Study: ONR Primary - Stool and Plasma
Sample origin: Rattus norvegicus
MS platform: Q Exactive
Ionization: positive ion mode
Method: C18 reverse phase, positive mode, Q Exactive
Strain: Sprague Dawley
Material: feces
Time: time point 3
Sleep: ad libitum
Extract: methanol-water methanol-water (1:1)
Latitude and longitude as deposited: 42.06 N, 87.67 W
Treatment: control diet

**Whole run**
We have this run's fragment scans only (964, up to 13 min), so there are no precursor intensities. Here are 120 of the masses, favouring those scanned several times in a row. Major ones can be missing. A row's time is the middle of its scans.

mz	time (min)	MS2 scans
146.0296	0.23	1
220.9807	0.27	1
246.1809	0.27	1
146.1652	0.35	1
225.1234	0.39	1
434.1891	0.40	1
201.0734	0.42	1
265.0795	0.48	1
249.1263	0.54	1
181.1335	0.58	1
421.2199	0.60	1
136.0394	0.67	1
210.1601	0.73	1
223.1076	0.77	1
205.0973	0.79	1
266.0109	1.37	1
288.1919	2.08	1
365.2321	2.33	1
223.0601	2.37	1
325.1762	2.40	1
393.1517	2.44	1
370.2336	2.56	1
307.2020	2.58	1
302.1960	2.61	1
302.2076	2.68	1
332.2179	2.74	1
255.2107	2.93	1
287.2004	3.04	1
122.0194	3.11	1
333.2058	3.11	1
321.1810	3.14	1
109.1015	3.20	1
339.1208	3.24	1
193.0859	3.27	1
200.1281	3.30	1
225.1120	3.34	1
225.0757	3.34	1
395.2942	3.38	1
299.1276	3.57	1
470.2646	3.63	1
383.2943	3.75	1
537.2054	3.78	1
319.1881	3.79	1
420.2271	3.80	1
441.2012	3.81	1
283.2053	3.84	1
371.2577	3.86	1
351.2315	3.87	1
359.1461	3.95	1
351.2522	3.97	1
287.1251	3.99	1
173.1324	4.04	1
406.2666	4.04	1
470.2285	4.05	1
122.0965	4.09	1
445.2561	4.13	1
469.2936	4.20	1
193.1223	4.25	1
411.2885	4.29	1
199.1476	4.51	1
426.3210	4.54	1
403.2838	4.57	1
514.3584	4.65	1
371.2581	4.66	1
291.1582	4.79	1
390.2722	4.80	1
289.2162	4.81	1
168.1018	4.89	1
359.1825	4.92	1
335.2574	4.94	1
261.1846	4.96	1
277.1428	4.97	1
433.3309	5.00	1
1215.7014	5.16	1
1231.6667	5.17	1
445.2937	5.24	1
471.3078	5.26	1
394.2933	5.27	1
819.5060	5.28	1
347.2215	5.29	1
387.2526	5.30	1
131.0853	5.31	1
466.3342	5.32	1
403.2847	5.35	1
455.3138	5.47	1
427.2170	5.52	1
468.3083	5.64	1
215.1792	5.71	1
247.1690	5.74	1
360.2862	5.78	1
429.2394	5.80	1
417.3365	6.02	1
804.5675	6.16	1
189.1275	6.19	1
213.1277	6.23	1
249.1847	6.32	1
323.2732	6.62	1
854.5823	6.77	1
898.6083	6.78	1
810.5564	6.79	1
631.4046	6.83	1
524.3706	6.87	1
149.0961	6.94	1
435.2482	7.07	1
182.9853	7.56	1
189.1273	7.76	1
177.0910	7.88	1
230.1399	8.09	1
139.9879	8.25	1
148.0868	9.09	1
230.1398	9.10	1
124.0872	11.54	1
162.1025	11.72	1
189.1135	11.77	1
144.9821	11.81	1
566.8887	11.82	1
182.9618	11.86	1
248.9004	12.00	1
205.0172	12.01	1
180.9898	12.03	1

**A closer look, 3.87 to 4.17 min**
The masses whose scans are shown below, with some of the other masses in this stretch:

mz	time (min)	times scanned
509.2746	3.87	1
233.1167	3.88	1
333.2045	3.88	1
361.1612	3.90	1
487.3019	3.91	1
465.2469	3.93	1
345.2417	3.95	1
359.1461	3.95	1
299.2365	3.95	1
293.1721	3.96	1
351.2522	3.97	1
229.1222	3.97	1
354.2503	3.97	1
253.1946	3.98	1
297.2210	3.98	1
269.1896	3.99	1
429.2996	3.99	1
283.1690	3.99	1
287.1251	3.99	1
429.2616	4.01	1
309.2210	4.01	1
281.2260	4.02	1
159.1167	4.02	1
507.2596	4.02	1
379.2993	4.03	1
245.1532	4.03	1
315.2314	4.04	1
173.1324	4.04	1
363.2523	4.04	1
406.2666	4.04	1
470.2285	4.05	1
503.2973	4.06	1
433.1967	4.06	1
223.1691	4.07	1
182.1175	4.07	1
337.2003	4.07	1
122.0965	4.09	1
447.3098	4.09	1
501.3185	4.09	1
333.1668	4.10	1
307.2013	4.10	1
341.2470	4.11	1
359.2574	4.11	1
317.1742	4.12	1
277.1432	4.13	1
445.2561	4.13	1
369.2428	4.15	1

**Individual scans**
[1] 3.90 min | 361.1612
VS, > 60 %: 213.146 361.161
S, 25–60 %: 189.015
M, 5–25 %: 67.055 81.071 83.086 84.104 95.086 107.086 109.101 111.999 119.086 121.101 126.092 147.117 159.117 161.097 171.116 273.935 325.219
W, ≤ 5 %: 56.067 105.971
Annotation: By mass alone: 159.117 C12H15+, 147.117 C11H15+, 121.101 C9H13+, 119.086 C9H11+, 109.101 C8H13+, 107.086 C8H11+, 95.086 C7H11+, 83.086 C6H11+, 81.071 C6H9+. No confident formula. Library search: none.

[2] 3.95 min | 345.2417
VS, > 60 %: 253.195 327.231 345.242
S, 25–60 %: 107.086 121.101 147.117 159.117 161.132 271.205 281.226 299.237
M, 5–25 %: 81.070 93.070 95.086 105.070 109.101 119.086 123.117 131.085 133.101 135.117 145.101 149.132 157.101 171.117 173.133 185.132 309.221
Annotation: Level 3: related to the [M+H-H2O]+ ion of a known compound, CC1(C(=O)O)CCCC2(C)C1CCC13CC(CCC21)C1(CO)OC31, with +C2H4 (+28.0313 Da). That gives C22H33O3+. Treat the relationship as a lead only.
Assigned peaks:
  81.070 C6H9+
  93.070 C7H9+
  95.086 C7H11+
  105.070 C8H9+
  107.086 C8H11+
  109.101 C8H13+
  119.086 C9H11+
  121.101 C9H13+
  123.117 C9H15+
  131.085 C10H11+
  133.101 C10H13+
  135.117 C10H15+
  145.101 C11H13+
  147.117 C11H15+
  149.132 C11H17+
  157.101 C12H13+
  159.117 C12H15+
  161.132 C12H17+
  171.117 C13H15+
  173.133 C13H17+
  185.132 C14H17+
  253.195 C19H25+
  271.205 C19H27O+
  281.226 C21H29+
  299.237 C21H31O+
  309.221 C22H29O+
  327.231 C22H31O2+
  345.242 C22H33O3+ precursor

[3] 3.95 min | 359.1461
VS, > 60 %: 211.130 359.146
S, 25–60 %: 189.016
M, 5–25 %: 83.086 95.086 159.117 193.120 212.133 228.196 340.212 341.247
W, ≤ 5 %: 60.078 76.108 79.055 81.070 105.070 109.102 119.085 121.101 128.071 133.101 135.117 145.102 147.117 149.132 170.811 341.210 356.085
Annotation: C18H24NaO6+; most likely C18H24O6 as [M+Na]+. No structure assigned. Likely class: Benzene and substituted derivatives.
Assigned peaks:
  83.086 C6H11+
  95.086 C7H11+
  121.101 C9H13+
  133.101 C10H13+
  147.117 C11H15+
  149.132 C11H17+
  159.117 C12H15+
  189.016 C8H6NaO4+
  193.120 C10H18NaO2+
  211.130 C10H20NaO3+
  359.146 C18H24NaO6+ precursor
Candidates for C18H24O6 [M+Na]+, with the chance of each:
  mono(7-carboxy-2-methyloctyl) phthalate, CC(CCCCC(C)C(=O)O)COC(=O)c1ccccc1C(=O)O: 0.24
  Mono-carboxy-isononyl phthalate, CC(CCCCCCCC(=O)O)OC(=O)c1ccccc1C(=O)O: 0.23
  Mono(2-propyl-6-carboxyhexyl) phthalate, CCCC(CCCCC(=O)O)COC(=O)c1ccccc1C(=O)O: 0.08
  2-(8-carboxy-5-methyloctoxy)carbonylbenzoic acid, CC(CCCCOC(=O)c1ccccc1C(=O)O)CCCC(=O)O: 0.04
  not listed: 0.41

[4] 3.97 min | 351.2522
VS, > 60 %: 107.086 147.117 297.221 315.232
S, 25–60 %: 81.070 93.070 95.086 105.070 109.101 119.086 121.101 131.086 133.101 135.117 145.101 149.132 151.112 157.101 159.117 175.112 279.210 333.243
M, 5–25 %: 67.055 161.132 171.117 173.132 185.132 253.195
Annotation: C21H35O4+; most likely C21H34O4 as [M+H]+. No structure assigned. Likely class: Steroids and steroid derivatives.
Assigned peaks:
  67.055 C5H7+
  81.070 C6H9+
  93.070 C7H9+
  95.086 C7H11+
  105.070 C8H9+
  107.086 C8H11+
  109.101 C8H13+
  119.086 C9H11+
  121.101 C9H13+
  131.086 C10H11+
  133.101 C10H13+
  135.117 C10H15+
  145.101 C11H13+
  147.117 C11H15+
  149.132 C11H17+
  151.112 C10H15O+
  157.101 C12H13+
  159.117 C12H15+
  161.132 C12H17+
  171.117 C13H15+
  173.132 C13H17+
  175.112 C12H15O+
  185.132 C14H17+
  253.195 C19H25+
  279.210 C21H27+
  297.221 C21H29O+
  315.232 C21H31O2+
  333.243 C21H33O3+
Candidates for C21H34O4 [M+H]+, with the chance of each:
  3alpha,20alpha,21-Trihydroxy-5beta-pregnane-11-one, CC12CC(=O)C3C(CCC4CC(O)CCC43C)C1CCC2C(O)CO: 0.30
  Pregnanetriolone, CC(O)C1(O)CCC2C3CCC4CC(O)CCC4(C)C3C(=O)CC21C: 0.07
  not listed: 0.63

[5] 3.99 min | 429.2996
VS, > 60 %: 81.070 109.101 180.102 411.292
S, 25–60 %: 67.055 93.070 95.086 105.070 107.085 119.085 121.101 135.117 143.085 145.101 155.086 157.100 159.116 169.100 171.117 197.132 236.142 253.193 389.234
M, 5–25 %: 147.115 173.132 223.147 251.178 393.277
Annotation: The ion is C27H41O4+.
Assigned peaks:
  67.055 C5H7+
  81.070 C6H9+
  93.070 C7H9+
  95.086 C7H11+
  105.070 C8H9+
  107.085 C8H11+
  109.101 C8H13+
  119.085 C9H11+
  121.101 C9H13+
  135.117 C10H15+
  143.085 C11H11+
  145.101 C11H13+
  155.086 C12H11+
  157.100 C12H13+
  159.116 C12H15+
  171.117 C13H15+
  197.132 C15H17+
  236.142 C14H20O3+•

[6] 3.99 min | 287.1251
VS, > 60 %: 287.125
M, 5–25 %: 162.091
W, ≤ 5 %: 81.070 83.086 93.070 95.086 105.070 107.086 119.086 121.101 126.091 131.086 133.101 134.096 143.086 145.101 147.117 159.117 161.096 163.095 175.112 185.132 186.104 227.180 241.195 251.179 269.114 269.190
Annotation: C15H20NaO4+; most likely C15H20O4 as [M+Na]+. No structure assigned.

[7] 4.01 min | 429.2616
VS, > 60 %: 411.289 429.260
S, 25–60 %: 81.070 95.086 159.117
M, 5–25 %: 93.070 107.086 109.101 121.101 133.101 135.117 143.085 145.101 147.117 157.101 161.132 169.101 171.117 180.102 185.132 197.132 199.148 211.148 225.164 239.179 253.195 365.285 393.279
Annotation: C24H38NaO5+; most likely C24H38O5 as [M+Na]+. No structure assigned.
Assigned peaks:
  81.070 C6H9+
  93.070 C7H9+
  95.086 C7H11+
  107.086 C8H11+
  109.101 C8H13+
  121.101 C9H13+
  133.101 C10H13+
  135.117 C10H15+
  143.085 C11H11+
  145.101 C11H13+
  147.117 C11H15+
  157.101 C12H13+
  159.117 C12H15+
  161.132 C12H17+
  169.101 C13H13+
  171.117 C13H15+
  185.132 C14H17+
  197.132 C15H17+
  199.148 C15H19+
  211.148 C16H19+
  225.164 C17H21+
  239.179 C18H23+
  253.195 C19H25+
  429.260 C24H38NaO5+ precursor
Candidates for C24H38O5 [M+Na]+, with the chance of each:
  3-alpha-7-beta-12-keto, CC(CCC(=O)O)C1CCC2C3C(O)CC4CC(O)CCC4(C)C3CC(=O)C12C: 0.14
  not listed: 0.86

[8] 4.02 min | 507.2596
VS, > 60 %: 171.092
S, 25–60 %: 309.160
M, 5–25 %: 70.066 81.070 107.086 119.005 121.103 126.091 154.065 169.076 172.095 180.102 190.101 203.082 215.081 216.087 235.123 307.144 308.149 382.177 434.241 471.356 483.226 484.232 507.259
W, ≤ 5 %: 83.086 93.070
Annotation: Ion formula probably C28H35N4O5+.
Assigned peaks:
  70.066 C4H8N+
  81.070 C6H9+
  83.086 C6H11+
  93.070 C7H9+
  107.086 C8H11+
  126.091 C7H12NO+
  154.065 C11H8N+
  169.076 C11H9N2+
  171.092 C11H11N2+
  180.102 C10H14NO2+
  203.082 C11H11N2O2+
  216.087 C9H14NO5+
  235.123 C16H15N2+
  307.144 C19H19N2O2+
  308.149 C16H22NO5+
  309.160 C19H21N2O2+
  382.177 C21H24N3O4+
  507.259 C28H35N4O5+ precursor

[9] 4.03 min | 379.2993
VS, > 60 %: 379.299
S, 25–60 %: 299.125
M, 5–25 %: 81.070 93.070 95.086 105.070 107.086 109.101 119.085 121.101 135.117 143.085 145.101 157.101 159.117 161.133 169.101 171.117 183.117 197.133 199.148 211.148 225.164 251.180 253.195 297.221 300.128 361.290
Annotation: The ion is C27H39O+. Likely class: Steroids and steroid derivatives.
Assigned peaks:
  81.070 C6H9+
  93.070 C7H9+
  95.086 C7H11+
  105.070 C8H9+
  107.086 C8H11+
  109.101 C8H13+
  119.085 C9H11+
  121.101 C9H13+
  135.117 C10H15+
  143.085 C11H11+
  145.101 C11H13+
  157.101 C12H13+
  159.117 C12H15+
  161.133 C12H17+
  169.101 C13H13+
  171.117 C13H15+
  183.117 C14H15+
  197.133 C15H17+
  199.148 C15H19+
  211.148 C16H19+
  225.164 C17H21+
  251.180 C19H23+
  253.195 C19H25+
  297.221 C21H29O+
  361.290 C27H37+
  379.299 C27H39O+ precursor

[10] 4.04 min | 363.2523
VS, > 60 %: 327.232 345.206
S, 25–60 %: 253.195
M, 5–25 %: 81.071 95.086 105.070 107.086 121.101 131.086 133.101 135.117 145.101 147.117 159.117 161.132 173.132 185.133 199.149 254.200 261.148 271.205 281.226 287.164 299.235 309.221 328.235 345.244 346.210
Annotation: C22H35O4+; most likely C22H34O4 as [M+H]+. No structure assigned. Likely class: Steroids and steroid derivatives.
Assigned peaks:
  81.071 C6H9+
  95.086 C7H11+
  105.070 C8H9+
  107.086 C8H11+
  121.101 C9H13+
  131.086 C10H11+
  133.101 C10H13+
  135.117 C10H15+
  145.101 C11H13+
  147.117 C11H15+
  159.117 C12H15+
  161.132 C12H17+
  173.132 C13H17+
  185.133 C14H17+
  199.149 C15H19+
  253.195 C19H25+
  281.226 C21H29+
  309.221 C22H29O+
  327.232 C22H31O2+
  345.244 C22H33O3+

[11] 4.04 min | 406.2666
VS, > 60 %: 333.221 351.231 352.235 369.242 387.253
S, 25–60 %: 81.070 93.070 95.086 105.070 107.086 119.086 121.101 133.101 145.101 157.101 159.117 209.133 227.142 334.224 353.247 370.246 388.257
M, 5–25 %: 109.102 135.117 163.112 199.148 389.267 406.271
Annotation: C24H37O5+; most likely C24H36O5 as [M+H]+. No structure assigned. Likely class: Steroids and steroid derivatives. What was isolated is the M+1 isotope of that ion.

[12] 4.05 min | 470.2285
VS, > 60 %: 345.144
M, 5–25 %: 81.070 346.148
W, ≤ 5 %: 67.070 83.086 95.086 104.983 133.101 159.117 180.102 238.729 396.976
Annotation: By mass alone: 81.070 C6H9+. Tentative formulas, best first: C25H32N3O6+ 0.40. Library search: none.

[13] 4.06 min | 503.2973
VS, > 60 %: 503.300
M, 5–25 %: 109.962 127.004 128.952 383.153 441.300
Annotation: Ion formula probably C27H44NaO7+.

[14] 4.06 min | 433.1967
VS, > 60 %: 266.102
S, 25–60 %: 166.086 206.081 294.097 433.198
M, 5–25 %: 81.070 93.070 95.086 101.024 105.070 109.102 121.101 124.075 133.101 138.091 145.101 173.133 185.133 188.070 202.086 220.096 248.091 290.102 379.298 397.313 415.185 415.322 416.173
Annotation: The ion is C22H29N2O7+.
Assigned peaks:
  81.070 C6H9+
  93.070 C7H9+
  95.086 C7H11+
  101.024 C4H5O3+
  105.070 C8H9+
  109.102 C8H13+
  121.101 C9H13+
  124.075 C7H10NO+
  133.101 C10H13+
  138.091 C8H12NO+
  145.101 C11H13+
  166.086 C9H12NO2+
  173.133 C13H17+
  185.133 C14H17+
  188.070 C11H10NO2+
  202.086 C12H12NO2+
  206.081 C11H12NO3+
  266.102 C13H16NO5+
  290.102 C15H16NO5+
  294.097 C14H16NO6+
  433.198 C22H29N2O7+ precursor

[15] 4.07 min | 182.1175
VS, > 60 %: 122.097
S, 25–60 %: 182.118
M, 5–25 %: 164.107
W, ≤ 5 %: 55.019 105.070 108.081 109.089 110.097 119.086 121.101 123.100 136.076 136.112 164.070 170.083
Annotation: The ion is C10H16NO2+.
Assigned peaks:
  122.097 C8H12N+
  164.107 C10H14NO+
  182.118 C10H16NO2+ precursor

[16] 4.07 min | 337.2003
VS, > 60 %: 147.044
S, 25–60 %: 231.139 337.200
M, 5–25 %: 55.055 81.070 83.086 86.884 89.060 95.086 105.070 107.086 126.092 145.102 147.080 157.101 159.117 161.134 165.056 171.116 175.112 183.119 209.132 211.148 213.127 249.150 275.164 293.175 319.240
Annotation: C19H29O5+; most likely C19H28O5 as [M+H]+. No structure assigned. This scan alone may not settle the call.
Assigned peaks:
  55.055 C4H7+
  81.070 C6H9+
  83.086 C6H11+
  95.086 C7H11+
  105.070 C8H9+
  107.086 C8H11+
  145.102 C11H13+
  147.044 C9H7O2+
  147.080 C10H11O+
  157.101 C12H13+
  159.117 C12H15+
  161.134 C12H17+
  165.056 C9H9O3+
  171.116 C13H15+
  175.112 C12H15O+
  209.132 C16H17+
  211.148 C16H19+
  231.139 C15H19O2+
  275.164 C17H23O3+
  293.175 C17H25O4+
  337.200 C19H29O5+ precursor

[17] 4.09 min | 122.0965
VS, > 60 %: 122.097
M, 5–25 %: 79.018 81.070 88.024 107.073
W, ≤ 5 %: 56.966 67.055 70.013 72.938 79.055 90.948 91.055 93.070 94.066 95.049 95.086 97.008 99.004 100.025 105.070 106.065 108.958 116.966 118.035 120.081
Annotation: The ion is C8H12N+.

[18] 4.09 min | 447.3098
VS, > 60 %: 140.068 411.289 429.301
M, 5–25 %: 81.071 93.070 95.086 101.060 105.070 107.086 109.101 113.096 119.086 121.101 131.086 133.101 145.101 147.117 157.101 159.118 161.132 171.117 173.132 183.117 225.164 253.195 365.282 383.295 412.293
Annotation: The ion is C27H43O5+.
Assigned peaks:
  81.071 C6H9+
  93.070 C7H9+
  95.086 C7H11+
  101.060 C5H9O2+
  105.070 C8H9+
  107.086 C8H11+
  109.101 C8H13+
  113.096 C7H13O+
  119.086 C9H11+
  121.101 C9H13+
  131.086 C10H11+
  133.101 C10H13+
  145.101 C11H13+
  147.117 C11H15+
  157.101 C12H13+
  159.118 C12H15+
  161.132 C12H17+
  171.117 C13H15+
  173.132 C13H17+
  183.117 C14H15+
  225.164 C17H21+
  253.195 C19H25+
  383.295 C26H39O2+
  411.289 C27H39O3+
  429.301 C27H41O4+

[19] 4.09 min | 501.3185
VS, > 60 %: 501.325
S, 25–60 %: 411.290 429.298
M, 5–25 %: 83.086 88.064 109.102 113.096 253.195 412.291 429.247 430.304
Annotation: By mass alone: 113.096 C7H13O+, 109.102 C8H13+, 83.086 C6H11+. No confident formula. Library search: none.

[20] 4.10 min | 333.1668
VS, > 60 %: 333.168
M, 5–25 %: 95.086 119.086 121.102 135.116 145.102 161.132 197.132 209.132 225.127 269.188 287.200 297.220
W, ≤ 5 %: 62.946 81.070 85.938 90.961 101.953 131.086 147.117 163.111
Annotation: Ion formula probably C17H26NaO5+. This ion alone may not settle the call.
Assigned peaks:
  81.070 C6H9+
  95.086 C7H11+
  119.086 C9H11+
  121.102 C9H13+
  131.086 C10H11+
  135.116 C10H15+
  145.102 C11H13+
  147.117 C11H15+
  161.132 C12H17+
  197.132 C15H17+
  209.132 C16H17+
  333.168 C17H26NaO5+ precursor

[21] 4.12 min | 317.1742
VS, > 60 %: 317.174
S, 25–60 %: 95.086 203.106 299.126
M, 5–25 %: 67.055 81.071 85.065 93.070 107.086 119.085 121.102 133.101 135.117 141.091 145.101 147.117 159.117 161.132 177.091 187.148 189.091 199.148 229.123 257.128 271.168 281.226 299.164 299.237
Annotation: The ion is C19H25O4+.
Assigned peaks:
  67.055 C5H7+
  81.071 C6H9+
  85.065 C5H9O+
  93.070 C7H9+
  95.086 C7H11+
  107.086 C8H11+
  119.085 C9H11+
  121.102 C9H13+
  133.101 C10H13+
  135.117 C10H15+
  141.091 C8H13O2+
  145.101 C11H13+
  147.117 C11H15+
  159.117 C12H15+
  161.132 C12H17+
  177.091 C11H13O2+
  187.148 C14H19+
  189.091 C12H13O2+
  199.148 C15H19+
  203.106 C13H15O2+
  229.123 C15H17O2+
  299.164 C19H23O3+
  317.174 C19H25O4+ precursor

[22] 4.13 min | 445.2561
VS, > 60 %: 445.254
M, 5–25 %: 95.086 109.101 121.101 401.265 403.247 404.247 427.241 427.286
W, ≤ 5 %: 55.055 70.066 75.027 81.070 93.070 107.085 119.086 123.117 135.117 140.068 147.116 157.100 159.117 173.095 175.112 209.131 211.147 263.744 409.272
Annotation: Neutral losses: C2H2O to 403.247. By mass alone: 159.117 C12H15+, 147.116 C11H15+, 135.117 C10H15+, 123.117 C9H15+, 121.101 C9H13+, 119.086 C9H11+, 109.101 C8H13+, 107.085 C8H11+, 95.086 C7H11+, 93.070 C7H9+, 81.070 C6H9+, 55.055 C4H7+. No confident formula. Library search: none.

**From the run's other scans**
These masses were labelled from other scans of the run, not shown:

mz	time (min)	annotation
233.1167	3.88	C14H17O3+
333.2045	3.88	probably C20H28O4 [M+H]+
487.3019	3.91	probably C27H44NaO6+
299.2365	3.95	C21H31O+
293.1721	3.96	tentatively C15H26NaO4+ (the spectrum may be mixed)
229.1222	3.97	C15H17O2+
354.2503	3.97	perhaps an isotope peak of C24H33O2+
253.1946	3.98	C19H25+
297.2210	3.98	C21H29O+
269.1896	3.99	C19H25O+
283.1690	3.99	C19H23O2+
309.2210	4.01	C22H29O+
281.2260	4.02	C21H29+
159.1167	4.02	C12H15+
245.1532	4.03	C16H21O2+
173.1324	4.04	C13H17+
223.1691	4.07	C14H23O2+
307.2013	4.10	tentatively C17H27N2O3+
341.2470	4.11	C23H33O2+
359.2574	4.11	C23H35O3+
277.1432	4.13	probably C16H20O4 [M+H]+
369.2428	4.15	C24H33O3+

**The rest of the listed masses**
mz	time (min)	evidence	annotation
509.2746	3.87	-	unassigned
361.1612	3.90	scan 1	unassigned
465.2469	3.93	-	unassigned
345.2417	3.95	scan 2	C22H33O3+
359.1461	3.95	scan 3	probably C18H24O6 [M+Na]+
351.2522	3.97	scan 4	probably C21H34O4 [M+H]+
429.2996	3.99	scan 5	C27H41O4+
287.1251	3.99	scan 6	probably C15H20O4 [M+Na]+
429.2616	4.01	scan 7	probably C24H38O5 [M+Na]+
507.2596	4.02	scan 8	tentatively C28H35N4O5+
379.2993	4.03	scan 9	C27H39O+
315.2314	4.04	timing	probably [M+H-2H2O]+ of the molecule that gives 351.2522 (C21H34O4)
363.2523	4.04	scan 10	probably C22H34O4 [M+H]+
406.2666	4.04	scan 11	perhaps an isotope peak of C24H37O5+
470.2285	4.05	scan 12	unassigned
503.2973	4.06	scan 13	tentatively C27H44NaO7+
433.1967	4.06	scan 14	C22H29N2O7+
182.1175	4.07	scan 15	C10H16NO2+
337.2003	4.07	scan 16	probably C19H28O5 [M+H]+
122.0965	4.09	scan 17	probably C8H12N+
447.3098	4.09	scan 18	C27H43O5+
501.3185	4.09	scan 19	unassigned
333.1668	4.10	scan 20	tentatively C17H26NaO5+
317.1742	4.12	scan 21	C19H25O4+
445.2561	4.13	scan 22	unassigned

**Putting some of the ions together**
- At 3.97 min, 2 masses probably come from one molecule, C21H34O4: 351.2522 [M+H]+ and 315.2314 [M+H-2H2O]+.